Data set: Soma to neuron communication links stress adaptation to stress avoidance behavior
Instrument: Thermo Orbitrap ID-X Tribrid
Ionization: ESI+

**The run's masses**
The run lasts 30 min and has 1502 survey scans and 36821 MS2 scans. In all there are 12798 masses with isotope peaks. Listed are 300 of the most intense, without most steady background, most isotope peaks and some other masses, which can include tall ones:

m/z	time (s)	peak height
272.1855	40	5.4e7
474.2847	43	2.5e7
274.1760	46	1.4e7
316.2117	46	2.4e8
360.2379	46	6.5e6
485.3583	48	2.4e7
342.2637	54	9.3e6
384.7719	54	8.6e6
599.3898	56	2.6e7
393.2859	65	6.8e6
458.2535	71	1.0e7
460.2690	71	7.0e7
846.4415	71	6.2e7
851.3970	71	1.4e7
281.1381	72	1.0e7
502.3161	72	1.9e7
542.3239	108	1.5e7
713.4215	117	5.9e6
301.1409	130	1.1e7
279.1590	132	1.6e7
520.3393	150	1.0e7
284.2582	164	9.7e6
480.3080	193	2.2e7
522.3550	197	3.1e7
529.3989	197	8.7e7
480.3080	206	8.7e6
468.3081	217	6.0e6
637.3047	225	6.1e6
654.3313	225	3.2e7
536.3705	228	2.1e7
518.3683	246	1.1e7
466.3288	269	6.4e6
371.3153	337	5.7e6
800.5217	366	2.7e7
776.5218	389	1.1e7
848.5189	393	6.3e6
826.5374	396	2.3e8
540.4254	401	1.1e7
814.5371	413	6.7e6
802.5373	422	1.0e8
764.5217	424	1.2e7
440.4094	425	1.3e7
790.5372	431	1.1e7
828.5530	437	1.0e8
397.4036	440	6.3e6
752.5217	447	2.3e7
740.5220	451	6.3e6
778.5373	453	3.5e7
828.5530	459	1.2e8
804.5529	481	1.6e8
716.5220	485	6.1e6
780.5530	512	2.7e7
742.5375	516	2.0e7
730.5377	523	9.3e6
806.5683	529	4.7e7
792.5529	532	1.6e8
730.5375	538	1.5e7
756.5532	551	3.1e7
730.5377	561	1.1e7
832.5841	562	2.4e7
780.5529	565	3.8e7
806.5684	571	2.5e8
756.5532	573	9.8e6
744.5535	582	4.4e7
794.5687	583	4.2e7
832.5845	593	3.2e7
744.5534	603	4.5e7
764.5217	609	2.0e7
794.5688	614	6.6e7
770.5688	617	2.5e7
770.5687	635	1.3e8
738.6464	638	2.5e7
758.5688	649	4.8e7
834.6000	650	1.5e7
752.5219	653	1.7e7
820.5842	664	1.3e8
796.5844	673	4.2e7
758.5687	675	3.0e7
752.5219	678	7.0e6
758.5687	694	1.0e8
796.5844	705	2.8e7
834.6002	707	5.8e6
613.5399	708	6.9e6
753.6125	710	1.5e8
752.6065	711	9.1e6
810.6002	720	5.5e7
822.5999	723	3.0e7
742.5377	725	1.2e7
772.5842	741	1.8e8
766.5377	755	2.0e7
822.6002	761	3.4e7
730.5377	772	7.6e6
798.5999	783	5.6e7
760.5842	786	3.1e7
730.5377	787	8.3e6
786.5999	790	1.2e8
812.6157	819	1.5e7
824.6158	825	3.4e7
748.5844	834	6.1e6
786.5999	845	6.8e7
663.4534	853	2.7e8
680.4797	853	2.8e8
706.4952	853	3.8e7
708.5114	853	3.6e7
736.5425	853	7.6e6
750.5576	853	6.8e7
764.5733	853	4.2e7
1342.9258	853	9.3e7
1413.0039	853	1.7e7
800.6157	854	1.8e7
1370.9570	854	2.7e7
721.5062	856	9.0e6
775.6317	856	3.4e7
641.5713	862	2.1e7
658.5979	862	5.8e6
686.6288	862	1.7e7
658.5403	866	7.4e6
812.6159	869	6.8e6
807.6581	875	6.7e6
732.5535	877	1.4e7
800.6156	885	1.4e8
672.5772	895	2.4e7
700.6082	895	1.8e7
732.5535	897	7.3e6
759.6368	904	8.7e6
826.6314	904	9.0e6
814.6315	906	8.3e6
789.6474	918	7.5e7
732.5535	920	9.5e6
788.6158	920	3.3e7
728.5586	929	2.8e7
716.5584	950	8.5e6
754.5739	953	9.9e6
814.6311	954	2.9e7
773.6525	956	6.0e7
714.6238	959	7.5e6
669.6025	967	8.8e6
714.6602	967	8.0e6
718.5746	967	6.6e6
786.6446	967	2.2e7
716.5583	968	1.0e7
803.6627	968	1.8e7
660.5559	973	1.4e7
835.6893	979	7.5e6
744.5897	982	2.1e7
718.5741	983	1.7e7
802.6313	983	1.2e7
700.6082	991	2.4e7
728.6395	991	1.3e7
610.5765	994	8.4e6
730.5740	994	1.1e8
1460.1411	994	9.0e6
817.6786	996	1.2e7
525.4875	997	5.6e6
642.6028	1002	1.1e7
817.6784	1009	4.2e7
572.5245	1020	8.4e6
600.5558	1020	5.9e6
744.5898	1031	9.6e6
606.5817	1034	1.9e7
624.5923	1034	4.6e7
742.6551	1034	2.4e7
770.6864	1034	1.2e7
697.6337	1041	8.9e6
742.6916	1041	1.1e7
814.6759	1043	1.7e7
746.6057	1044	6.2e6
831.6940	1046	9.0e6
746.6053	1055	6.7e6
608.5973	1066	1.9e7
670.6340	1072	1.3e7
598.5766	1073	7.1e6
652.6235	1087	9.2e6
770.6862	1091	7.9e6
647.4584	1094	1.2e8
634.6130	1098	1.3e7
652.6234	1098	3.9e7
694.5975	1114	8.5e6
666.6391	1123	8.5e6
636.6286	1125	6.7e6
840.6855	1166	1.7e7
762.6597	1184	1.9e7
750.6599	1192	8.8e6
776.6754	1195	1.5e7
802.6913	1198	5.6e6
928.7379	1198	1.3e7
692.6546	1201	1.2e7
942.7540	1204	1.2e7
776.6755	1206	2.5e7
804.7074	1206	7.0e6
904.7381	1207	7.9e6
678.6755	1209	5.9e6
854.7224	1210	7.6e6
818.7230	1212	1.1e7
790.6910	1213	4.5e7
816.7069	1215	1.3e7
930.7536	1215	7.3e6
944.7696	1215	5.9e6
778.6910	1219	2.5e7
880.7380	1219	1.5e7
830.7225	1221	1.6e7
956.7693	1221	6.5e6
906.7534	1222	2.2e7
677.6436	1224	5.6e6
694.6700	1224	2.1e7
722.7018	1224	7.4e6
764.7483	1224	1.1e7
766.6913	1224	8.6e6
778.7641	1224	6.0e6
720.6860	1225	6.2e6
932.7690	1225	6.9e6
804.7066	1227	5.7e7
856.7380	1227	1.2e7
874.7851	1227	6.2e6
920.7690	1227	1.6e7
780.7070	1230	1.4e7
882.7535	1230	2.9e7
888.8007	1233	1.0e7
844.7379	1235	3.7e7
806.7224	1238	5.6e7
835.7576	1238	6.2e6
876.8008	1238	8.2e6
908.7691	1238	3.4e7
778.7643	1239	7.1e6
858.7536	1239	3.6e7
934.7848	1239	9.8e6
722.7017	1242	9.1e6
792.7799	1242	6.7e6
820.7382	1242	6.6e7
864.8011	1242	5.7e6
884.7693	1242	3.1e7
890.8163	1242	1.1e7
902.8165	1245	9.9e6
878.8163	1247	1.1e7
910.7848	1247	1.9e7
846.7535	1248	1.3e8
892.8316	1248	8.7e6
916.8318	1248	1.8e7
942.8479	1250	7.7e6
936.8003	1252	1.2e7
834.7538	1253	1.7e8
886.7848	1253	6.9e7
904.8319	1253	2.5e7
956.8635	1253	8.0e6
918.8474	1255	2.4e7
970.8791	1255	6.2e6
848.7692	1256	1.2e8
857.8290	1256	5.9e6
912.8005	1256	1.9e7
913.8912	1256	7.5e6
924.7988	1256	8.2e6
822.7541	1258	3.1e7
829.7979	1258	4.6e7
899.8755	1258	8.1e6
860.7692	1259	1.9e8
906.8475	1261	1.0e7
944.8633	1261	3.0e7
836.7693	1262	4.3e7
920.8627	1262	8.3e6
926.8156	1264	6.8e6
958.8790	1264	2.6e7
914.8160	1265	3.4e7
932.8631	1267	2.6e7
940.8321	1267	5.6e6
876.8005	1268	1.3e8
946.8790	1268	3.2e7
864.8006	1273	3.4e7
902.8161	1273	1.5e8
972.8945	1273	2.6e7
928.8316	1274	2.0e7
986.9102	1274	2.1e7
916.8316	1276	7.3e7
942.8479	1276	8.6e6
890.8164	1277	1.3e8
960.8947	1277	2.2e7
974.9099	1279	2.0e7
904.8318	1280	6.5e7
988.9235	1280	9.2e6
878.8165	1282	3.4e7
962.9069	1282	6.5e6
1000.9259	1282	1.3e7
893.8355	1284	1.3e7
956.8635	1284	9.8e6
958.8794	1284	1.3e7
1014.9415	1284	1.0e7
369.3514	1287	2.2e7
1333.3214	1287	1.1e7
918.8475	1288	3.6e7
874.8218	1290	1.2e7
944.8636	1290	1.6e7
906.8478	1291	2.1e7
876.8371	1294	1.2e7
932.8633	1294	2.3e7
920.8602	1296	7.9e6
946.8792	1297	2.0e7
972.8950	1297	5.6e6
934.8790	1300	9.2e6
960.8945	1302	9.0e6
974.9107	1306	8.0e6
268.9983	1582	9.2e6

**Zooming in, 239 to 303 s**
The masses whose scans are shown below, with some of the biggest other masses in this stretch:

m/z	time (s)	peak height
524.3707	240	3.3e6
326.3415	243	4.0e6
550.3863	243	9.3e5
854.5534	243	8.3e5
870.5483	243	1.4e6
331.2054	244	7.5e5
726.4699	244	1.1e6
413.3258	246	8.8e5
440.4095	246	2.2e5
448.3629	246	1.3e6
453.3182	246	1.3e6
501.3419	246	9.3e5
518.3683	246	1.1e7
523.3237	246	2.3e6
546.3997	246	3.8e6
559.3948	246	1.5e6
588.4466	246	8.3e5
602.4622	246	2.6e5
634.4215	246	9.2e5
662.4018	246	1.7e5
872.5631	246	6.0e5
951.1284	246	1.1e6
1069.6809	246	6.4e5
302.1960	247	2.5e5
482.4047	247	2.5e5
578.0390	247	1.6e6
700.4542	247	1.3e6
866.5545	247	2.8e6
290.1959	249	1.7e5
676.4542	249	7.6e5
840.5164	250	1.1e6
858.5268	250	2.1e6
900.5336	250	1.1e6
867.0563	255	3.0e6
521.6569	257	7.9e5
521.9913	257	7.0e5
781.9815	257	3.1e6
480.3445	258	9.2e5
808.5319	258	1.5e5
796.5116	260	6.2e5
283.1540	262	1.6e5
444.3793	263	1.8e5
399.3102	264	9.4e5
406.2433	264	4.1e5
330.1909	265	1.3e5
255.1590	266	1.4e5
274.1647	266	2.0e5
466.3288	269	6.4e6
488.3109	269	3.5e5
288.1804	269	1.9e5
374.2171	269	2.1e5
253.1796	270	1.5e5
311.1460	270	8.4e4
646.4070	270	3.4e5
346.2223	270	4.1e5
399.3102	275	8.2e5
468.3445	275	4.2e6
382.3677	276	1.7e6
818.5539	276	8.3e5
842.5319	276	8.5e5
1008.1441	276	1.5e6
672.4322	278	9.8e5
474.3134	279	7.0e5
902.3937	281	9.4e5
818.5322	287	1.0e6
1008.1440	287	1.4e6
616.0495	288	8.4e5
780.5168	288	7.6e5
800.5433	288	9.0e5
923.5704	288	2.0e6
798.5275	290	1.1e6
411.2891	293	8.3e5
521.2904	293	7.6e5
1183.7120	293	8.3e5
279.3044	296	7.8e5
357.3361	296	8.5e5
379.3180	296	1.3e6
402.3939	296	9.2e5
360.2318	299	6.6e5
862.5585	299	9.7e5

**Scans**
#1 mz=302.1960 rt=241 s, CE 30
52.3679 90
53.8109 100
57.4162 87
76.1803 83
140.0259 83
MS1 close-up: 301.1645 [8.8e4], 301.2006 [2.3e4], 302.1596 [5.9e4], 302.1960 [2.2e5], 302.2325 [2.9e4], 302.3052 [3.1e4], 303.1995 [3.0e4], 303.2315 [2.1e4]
Composition C15H28NO5+; not identified further. This scan alone may not settle the call. Much of the strong signal is not assigned to this ion.

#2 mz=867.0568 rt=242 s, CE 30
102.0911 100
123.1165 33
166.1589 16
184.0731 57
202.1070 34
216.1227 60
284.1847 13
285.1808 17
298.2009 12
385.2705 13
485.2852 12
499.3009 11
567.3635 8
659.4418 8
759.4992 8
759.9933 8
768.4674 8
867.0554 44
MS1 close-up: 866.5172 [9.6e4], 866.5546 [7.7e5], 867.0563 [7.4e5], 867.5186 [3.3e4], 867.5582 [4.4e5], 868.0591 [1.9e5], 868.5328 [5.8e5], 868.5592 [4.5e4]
Small ions: 166.1589 C11H20N+, 123.1165 C9H15+, 102.0911 C5H12NO+. No formula scored well. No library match. The spectrum may be mixed.

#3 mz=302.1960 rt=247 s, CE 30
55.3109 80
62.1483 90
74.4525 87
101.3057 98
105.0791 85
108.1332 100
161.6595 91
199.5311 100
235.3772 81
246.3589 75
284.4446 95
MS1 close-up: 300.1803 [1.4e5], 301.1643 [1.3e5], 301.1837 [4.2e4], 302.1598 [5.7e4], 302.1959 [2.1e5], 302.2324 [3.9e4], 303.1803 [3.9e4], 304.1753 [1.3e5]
Composition C15H28NO5+; not identified further. This scan alone may not settle the call. Much of the strong signal is not assigned to this ion.

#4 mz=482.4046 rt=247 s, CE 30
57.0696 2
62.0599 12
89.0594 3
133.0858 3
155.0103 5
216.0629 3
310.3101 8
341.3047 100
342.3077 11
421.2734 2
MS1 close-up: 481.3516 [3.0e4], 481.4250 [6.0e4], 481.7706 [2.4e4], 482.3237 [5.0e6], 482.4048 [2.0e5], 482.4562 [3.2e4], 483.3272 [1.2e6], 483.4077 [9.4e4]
Composition C25H56NO7+; not identified further. This scan alone may not settle the call. Much of the strong signal is not assigned to this ion. The spectrum may be mixed.

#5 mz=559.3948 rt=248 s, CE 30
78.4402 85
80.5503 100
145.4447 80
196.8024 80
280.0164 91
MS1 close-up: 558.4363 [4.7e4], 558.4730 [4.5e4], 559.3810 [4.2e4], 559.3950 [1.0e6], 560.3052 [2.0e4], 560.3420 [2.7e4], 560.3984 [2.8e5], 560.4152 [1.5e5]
Tentative composition C29H55N2O8+. Another ion of the same compound would help confirm this. Much of the strong signal is not assigned to this ion.

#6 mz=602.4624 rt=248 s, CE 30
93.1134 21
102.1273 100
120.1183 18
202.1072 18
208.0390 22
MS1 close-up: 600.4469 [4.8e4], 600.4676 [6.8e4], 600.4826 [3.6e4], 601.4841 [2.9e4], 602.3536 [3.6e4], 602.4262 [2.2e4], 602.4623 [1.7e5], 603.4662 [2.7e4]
Candidate ion formulas, none certain: C33H64NO8+, score 0.75. Under C33H64NO8+: assigned ions: 202.1072 C9H16NO4+, 102.1273 C6H16N+. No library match.

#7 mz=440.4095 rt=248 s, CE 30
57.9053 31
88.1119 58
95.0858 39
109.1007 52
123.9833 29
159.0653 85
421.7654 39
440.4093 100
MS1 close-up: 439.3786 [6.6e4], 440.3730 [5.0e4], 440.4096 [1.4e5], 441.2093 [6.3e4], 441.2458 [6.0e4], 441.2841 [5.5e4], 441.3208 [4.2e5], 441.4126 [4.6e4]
Tentative composition C27H54NO3+. Another ion of the same compound would help confirm this. The spectrum may be mixed.

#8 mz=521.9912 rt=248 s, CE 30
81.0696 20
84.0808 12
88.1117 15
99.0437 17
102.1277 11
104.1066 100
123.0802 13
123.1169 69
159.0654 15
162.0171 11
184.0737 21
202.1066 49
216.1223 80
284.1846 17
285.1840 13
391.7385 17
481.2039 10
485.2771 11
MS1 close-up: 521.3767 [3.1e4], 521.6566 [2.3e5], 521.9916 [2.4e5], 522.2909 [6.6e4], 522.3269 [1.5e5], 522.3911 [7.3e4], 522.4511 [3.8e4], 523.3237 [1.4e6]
Small ions: 123.1169 C9H15+, 123.0802 C8H11O+, 104.1066 C5H14NO+, 102.1277 C6H16N+, 99.0437 C5H7O2+, 88.1117 C5H14N+, 84.0808 C5H10N+, 81.0696 C6H9+. No formula scored well. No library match. The spectrum may be mixed.

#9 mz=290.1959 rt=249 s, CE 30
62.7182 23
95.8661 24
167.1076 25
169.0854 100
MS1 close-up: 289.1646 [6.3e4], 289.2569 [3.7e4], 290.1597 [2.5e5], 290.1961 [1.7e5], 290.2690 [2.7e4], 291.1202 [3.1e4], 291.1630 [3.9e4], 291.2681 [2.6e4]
Tentative composition C14H28NO5+. This scan alone may not settle the call. Much of the strong signal is not assigned to this ion. The spectrum may be mixed.

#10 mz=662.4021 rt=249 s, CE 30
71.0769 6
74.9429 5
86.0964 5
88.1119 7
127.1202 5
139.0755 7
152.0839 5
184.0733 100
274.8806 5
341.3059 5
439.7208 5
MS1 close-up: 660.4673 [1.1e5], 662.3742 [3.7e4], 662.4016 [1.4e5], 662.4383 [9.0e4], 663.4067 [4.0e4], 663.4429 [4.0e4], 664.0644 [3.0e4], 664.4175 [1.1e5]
Tentative composition C33H61NO10P+. Confidence 0.55.
Peaks: m/z 86.0964 C5H12N+; m/z 88.1119 C5H14N+; m/z 139.0755 C8H11O2+; m/z 184.0733 C5H15NO4P+

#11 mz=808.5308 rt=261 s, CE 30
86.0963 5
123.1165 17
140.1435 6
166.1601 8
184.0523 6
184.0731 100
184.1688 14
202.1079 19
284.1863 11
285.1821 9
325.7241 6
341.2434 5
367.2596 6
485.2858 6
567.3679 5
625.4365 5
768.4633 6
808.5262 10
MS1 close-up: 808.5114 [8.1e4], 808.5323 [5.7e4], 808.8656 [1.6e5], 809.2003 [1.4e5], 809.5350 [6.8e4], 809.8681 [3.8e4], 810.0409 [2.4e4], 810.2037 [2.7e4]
Small ions: 140.1435 C9H18N+, 123.1165 C9H15+, 86.0963 C5H12N+. No formula scored well. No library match. The spectrum may be mixed.

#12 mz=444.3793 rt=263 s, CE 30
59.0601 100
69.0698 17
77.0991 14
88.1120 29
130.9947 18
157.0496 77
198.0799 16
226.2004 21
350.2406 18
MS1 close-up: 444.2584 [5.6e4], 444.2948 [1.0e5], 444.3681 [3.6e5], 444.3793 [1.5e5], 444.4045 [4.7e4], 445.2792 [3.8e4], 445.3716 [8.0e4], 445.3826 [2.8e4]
Small ions: 157.0496 C7H9O4+, 88.1120 C5H14N+, 69.0698 C5H9+, 59.0601 C2H7N2+. No formula scored well. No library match. The spectrum may be mixed.

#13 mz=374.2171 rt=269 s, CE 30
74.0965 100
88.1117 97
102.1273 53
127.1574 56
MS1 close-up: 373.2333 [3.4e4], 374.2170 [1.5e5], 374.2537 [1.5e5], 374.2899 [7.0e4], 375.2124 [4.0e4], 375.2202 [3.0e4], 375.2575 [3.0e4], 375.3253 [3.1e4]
Tentative composition C18H32NO7+. Confidence 0.85. The spectrum may be mixed.
Peaks: m/z 74.0965 C4H12N+; m/z 88.1117 C5H14N+; m/z 102.1273 C6H16N+

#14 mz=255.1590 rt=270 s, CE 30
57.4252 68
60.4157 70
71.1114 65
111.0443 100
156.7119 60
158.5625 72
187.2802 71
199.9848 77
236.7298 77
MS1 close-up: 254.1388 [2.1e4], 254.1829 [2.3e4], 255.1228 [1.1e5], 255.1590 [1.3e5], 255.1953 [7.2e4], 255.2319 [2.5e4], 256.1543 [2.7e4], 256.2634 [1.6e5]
Tentative composition C14H23O4+. This scan alone may not settle the call. Much of the strong signal is not assigned to this ion. The spectrum may be mixed.

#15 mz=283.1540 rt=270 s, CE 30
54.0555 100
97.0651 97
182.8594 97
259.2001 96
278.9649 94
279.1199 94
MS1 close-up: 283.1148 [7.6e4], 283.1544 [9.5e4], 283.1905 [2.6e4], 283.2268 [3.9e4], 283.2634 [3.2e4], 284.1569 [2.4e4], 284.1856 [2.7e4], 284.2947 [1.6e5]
Tentative composition C15H23O5+. Another ion of the same compound would help confirm this. Much of the strong signal is not assigned to this ion. The spectrum may be mixed.

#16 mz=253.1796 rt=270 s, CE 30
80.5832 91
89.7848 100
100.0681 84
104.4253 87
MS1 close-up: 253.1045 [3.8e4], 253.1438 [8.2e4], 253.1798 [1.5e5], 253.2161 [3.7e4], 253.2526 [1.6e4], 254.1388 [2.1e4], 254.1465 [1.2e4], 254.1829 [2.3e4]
Tentative composition C15H25O3+. This scan alone may not settle the call. Much of the strong signal is not assigned to this ion. The spectrum may be mixed.

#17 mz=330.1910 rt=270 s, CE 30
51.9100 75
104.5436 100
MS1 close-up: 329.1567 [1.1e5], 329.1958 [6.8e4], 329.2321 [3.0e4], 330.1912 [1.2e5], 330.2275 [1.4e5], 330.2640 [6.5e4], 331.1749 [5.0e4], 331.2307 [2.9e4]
Tentative composition C16H28NO6+. This scan alone may not settle the call. Much of the strong signal is not assigned to this ion. The spectrum may be mixed.

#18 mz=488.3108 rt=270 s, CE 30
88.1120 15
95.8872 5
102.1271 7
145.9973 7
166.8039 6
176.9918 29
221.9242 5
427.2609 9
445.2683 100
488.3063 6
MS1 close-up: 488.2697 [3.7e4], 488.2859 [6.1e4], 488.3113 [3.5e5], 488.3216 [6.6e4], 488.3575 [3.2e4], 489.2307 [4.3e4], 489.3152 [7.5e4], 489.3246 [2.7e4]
A weak lead: LPE O-18:1, C23H48NO6P, [M+Na]+. Confidence 0.70.
Peaks: m/z 88.1120 C5H14N+; m/z 102.1271 C6H16N+; m/z 145.9973 C2H6NNaO3P+; m/z 176.9918 C3H7NaO5P+; m/z 445.2683 C21H43NaO6P+; m/z 488.3063 C23H48NNaO6P+ precursor

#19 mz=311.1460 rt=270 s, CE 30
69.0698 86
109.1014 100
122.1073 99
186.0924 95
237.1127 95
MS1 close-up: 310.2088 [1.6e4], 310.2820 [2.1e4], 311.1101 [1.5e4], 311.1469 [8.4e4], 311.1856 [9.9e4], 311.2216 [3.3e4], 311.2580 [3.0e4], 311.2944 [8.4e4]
Tentative composition C14H24NaO6+. Another ion of the same compound would help confirm this. Confidence 0.89. The spectrum may be mixed.
Peaks: m/z 69.0698 C5H9+; m/z 109.1014 C8H13+

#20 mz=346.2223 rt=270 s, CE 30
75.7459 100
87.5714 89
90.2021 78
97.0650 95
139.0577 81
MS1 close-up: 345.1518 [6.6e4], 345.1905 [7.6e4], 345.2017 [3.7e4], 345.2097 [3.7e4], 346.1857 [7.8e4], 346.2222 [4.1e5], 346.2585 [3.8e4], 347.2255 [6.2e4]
Tentative composition C17H32NO6+. This scan alone may not settle the call. Much of the strong signal is not assigned to this ion.

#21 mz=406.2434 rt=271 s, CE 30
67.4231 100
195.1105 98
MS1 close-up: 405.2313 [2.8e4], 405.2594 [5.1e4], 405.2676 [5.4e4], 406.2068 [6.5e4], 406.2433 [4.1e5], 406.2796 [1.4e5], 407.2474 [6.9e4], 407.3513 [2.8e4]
Tentative composition C19H36NO8+. This scan alone may not settle the call. Much of the strong signal is not assigned to this ion.

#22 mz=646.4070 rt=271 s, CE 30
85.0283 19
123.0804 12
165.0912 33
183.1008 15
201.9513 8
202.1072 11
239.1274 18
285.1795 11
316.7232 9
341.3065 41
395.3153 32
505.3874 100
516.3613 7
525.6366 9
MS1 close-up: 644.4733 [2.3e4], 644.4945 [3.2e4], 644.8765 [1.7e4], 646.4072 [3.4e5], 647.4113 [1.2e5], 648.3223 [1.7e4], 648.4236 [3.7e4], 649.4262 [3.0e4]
A weak lead: PE 28:3;O, C33H60NO9P, [M+H]+. Confidence 0.73.
Peaks: m/z 85.0283 C4H5O2+; m/z 123.0804 C8H11O+; m/z 165.0912 C10H13O2+; m/z 183.1008 C10H15O3+; m/z 202.1072 C9H16NO4+; m/z 239.1274 C13H19O4+; m/z 341.3065 C24H39N+•; m/z 395.3153 C24H43O4+; m/z 505.3874 C31H53O5+

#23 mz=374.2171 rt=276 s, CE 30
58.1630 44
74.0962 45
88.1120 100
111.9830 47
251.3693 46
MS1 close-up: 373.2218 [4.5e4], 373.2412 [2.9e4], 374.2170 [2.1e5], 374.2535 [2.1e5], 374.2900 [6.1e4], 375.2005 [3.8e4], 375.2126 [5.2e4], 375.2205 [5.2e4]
Tentative composition C18H32NO7+. This scan alone may not settle the call. Confidence 0.83. The spectrum may be mixed.
Peaks: m/z 74.0962 C4H12N+; m/z 88.1120 C5H14N+

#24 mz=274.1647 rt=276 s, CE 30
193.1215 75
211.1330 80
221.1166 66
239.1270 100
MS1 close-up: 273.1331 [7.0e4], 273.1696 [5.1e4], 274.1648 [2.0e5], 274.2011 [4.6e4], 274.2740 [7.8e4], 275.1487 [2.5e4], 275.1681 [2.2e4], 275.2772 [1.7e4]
Likely formula C13H20O5 ([M+NH4]+, ion C13H24NO5+). Confidence 0.98.
Peaks: m/z 193.1215 C12H17O2+; m/z 211.1330 C12H19O3+; m/z 221.1166 C13H17O3+; m/z 239.1270 C13H19O4+

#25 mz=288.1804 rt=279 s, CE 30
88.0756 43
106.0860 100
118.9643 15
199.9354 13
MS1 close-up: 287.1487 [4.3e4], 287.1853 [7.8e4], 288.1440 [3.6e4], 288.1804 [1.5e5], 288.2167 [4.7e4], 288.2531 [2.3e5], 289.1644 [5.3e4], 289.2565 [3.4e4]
Composition C14H26NO5+; not identified further. Confidence 0.91.
Peaks: m/z 88.0756 C4H10NO+; m/z 106.0860 C4H12NO2+

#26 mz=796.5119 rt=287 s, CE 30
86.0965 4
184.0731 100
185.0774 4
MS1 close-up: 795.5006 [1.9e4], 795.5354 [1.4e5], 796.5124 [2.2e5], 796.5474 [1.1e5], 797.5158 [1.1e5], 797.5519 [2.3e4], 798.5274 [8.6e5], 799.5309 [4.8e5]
Composition C43H75NO10P+; not identified further. Confidence 0.98. Class: Glycerophospholipids.
Possible structures for C43H75NO10P [M]+ (probability): CCCc1cc(C)c(CCCCCCCCC(=O)OCC(COP(=O)(O)OCC[N+](C)(C)C)OC(=O)CCCCCCCCc2oc(CCC)c(C)c2C)o1 (in silico) 6%; CCCc1cc(C)c(CCCCCCCCC(=O)OC(COC(=O)CCCCCCCCc2oc(CCC)c(C)c2C)COP(=O)(O)OCC[N+](C)(C)C)o1 (in silico) 5%; something else 89%
Peaks: m/z 184.0731 C5H15NO4P+

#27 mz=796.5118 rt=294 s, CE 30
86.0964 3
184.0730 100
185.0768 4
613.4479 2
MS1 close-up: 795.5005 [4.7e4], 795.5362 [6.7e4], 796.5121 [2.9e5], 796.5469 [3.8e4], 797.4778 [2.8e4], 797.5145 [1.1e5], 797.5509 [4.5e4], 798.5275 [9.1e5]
Composition C43H75NO10P+; not identified further. Confidence 0.98. Class: Glycerophospholipids.
Possible structures for C43H75NO10P [M]+ (probability): CCCc1cc(C)c(CCCCCCCCC(=O)OCC(COP(=O)(O)OCC[N+](C)(C)C)OC(=O)CCCCCCCCc2oc(CCC)c(C)c2C)o1 (in silico) 6%; CCCc1cc(C)c(CCCCCCCCC(=O)OC(COC(=O)CCCCCCCCc2oc(CCC)c(C)c2C)COP(=O)(O)OCC[N+](C)(C)C)o1 (in silico) 5%; something else 89%
Peaks: m/z 184.0730 C5H15NO4P+

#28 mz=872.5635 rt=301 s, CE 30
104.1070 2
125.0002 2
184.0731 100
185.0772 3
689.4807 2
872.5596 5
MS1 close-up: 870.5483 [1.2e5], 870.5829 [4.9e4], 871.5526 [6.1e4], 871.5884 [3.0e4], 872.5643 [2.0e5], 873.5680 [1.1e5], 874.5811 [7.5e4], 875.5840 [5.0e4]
Tentative composition C46H83NO12P+. Confidence 0.57.
Peaks: m/z 184.0731 C5H15NO4P+; m/z 872.5596 C46H83NO12P+ precursor

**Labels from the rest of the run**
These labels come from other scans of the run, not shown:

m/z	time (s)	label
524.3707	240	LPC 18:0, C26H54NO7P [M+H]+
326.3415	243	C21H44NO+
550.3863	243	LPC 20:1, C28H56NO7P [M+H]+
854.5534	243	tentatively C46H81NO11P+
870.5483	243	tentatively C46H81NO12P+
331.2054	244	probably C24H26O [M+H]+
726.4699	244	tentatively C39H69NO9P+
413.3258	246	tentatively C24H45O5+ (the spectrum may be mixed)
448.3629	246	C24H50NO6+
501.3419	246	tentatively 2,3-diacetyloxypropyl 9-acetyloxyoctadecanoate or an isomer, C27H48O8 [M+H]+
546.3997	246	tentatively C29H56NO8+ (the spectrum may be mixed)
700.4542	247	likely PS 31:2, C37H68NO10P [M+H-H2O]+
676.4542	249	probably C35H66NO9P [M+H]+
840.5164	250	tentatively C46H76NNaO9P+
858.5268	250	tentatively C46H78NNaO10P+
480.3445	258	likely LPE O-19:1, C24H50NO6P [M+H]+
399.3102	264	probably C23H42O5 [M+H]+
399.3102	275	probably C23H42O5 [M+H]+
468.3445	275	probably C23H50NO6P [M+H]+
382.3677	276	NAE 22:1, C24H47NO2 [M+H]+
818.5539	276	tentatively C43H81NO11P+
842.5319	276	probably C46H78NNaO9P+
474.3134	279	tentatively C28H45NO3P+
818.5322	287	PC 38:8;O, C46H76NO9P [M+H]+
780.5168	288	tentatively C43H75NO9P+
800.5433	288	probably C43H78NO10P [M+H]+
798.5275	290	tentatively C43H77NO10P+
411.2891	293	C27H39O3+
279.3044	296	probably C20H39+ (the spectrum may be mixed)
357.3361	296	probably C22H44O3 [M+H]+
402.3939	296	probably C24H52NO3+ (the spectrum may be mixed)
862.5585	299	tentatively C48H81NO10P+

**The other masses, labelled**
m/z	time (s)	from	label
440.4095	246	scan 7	tentatively C27H54NO3+ (the spectrum may be mixed)
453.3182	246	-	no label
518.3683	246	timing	probably [M+NH4]+ of the molecule that gives 501.3419 (C27H48O8)
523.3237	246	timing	probably [M+Na]+ of the molecule that gives 501.3419 (C27H48O8)
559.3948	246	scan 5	tentatively C29H55N2O8+ (the spectrum may be mixed)
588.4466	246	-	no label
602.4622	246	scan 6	no label
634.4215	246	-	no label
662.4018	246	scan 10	tentatively C33H61NO10P+
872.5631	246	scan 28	tentatively C46H83NO12P+
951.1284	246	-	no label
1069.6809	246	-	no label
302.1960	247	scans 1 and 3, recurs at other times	probably C15H28NO5+ (the spectrum may be mixed) (perhaps background, or a peak's tail)
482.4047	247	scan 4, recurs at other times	probably C25H56NO7+ (the spectrum may be mixed) (perhaps background, or a peak's tail)
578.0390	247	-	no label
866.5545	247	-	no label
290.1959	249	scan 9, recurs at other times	tentatively C14H28NO5+ (the spectrum may be mixed) (perhaps background, or a peak's tail)
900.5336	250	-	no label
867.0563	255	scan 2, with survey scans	probably an isotope peak of 866.5545
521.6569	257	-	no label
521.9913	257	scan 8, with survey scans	probably an isotope peak of 521.6569
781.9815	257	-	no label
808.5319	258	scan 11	no label
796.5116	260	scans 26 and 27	C43H75NO10P+
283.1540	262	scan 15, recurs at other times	tentatively C15H23O5+ (the spectrum may be mixed) (perhaps background, or a peak's tail)
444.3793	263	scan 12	no label
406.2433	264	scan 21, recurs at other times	tentatively C19H36NO8+ (the spectrum may be mixed) (perhaps background, or a peak's tail)
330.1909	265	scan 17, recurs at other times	tentatively C16H28NO6+ (the spectrum may be mixed) (perhaps background, or a peak's tail)
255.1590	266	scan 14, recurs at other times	tentatively C14H23O4+ (the spectrum may be mixed) (perhaps background, or a peak's tail)
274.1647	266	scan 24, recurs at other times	probably C13H20O5 [M+NH4]+ (perhaps background, or a peak's tail)
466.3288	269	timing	probably [M+H]+ of the molecule that gives 488.3109 (tentatively LPE O-18:1)
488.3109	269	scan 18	tentatively LPE O-18:1, C23H48NO6P [M+Na]+
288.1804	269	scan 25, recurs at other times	C14H26NO5+ (perhaps background, or a peak's tail)
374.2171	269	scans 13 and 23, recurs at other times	tentatively C18H32NO7+ (the spectrum may be mixed) (perhaps background, or a peak's tail)
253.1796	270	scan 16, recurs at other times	tentatively C15H25O3+ (the spectrum may be mixed) (perhaps background, or a peak's tail)
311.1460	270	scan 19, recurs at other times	tentatively C14H24NaO6+ (the spectrum may be mixed) (perhaps background, or a peak's tail)
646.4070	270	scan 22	tentatively PE 28:3;O, C33H60NO9P [M+H]+
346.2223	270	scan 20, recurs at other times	tentatively C17H32NO6+ (the spectrum may be mixed) (perhaps background, or a peak's tail)
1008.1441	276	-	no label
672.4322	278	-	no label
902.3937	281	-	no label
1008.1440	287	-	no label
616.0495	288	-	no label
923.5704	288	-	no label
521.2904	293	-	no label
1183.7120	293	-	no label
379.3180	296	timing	probably [M+Na]+ of the molecule that gives 357.3361 (C22H44O3)
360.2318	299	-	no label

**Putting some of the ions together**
- At 246 s, 3 masses probably come from one molecule, tentatively 2,3-diacetyloxypropyl 9-acetyloxyoctadecanoate or an isomer (C27H48O8): 501.3419 [M+H]+, 523.3237 [M+Na]+ and 518.3683 [M+NH4]+.
- At 269 s, 2 masses probably come from one molecule, tentatively LPE O-18:1 (C23H48NO6P): 488.3109 [M+Na]+ and 466.3288 [M+H]+.
- At 296 s, 2 masses probably come from one molecule, C22H44O3: 357.3361 [M+H]+ and 379.3180 [M+Na]+.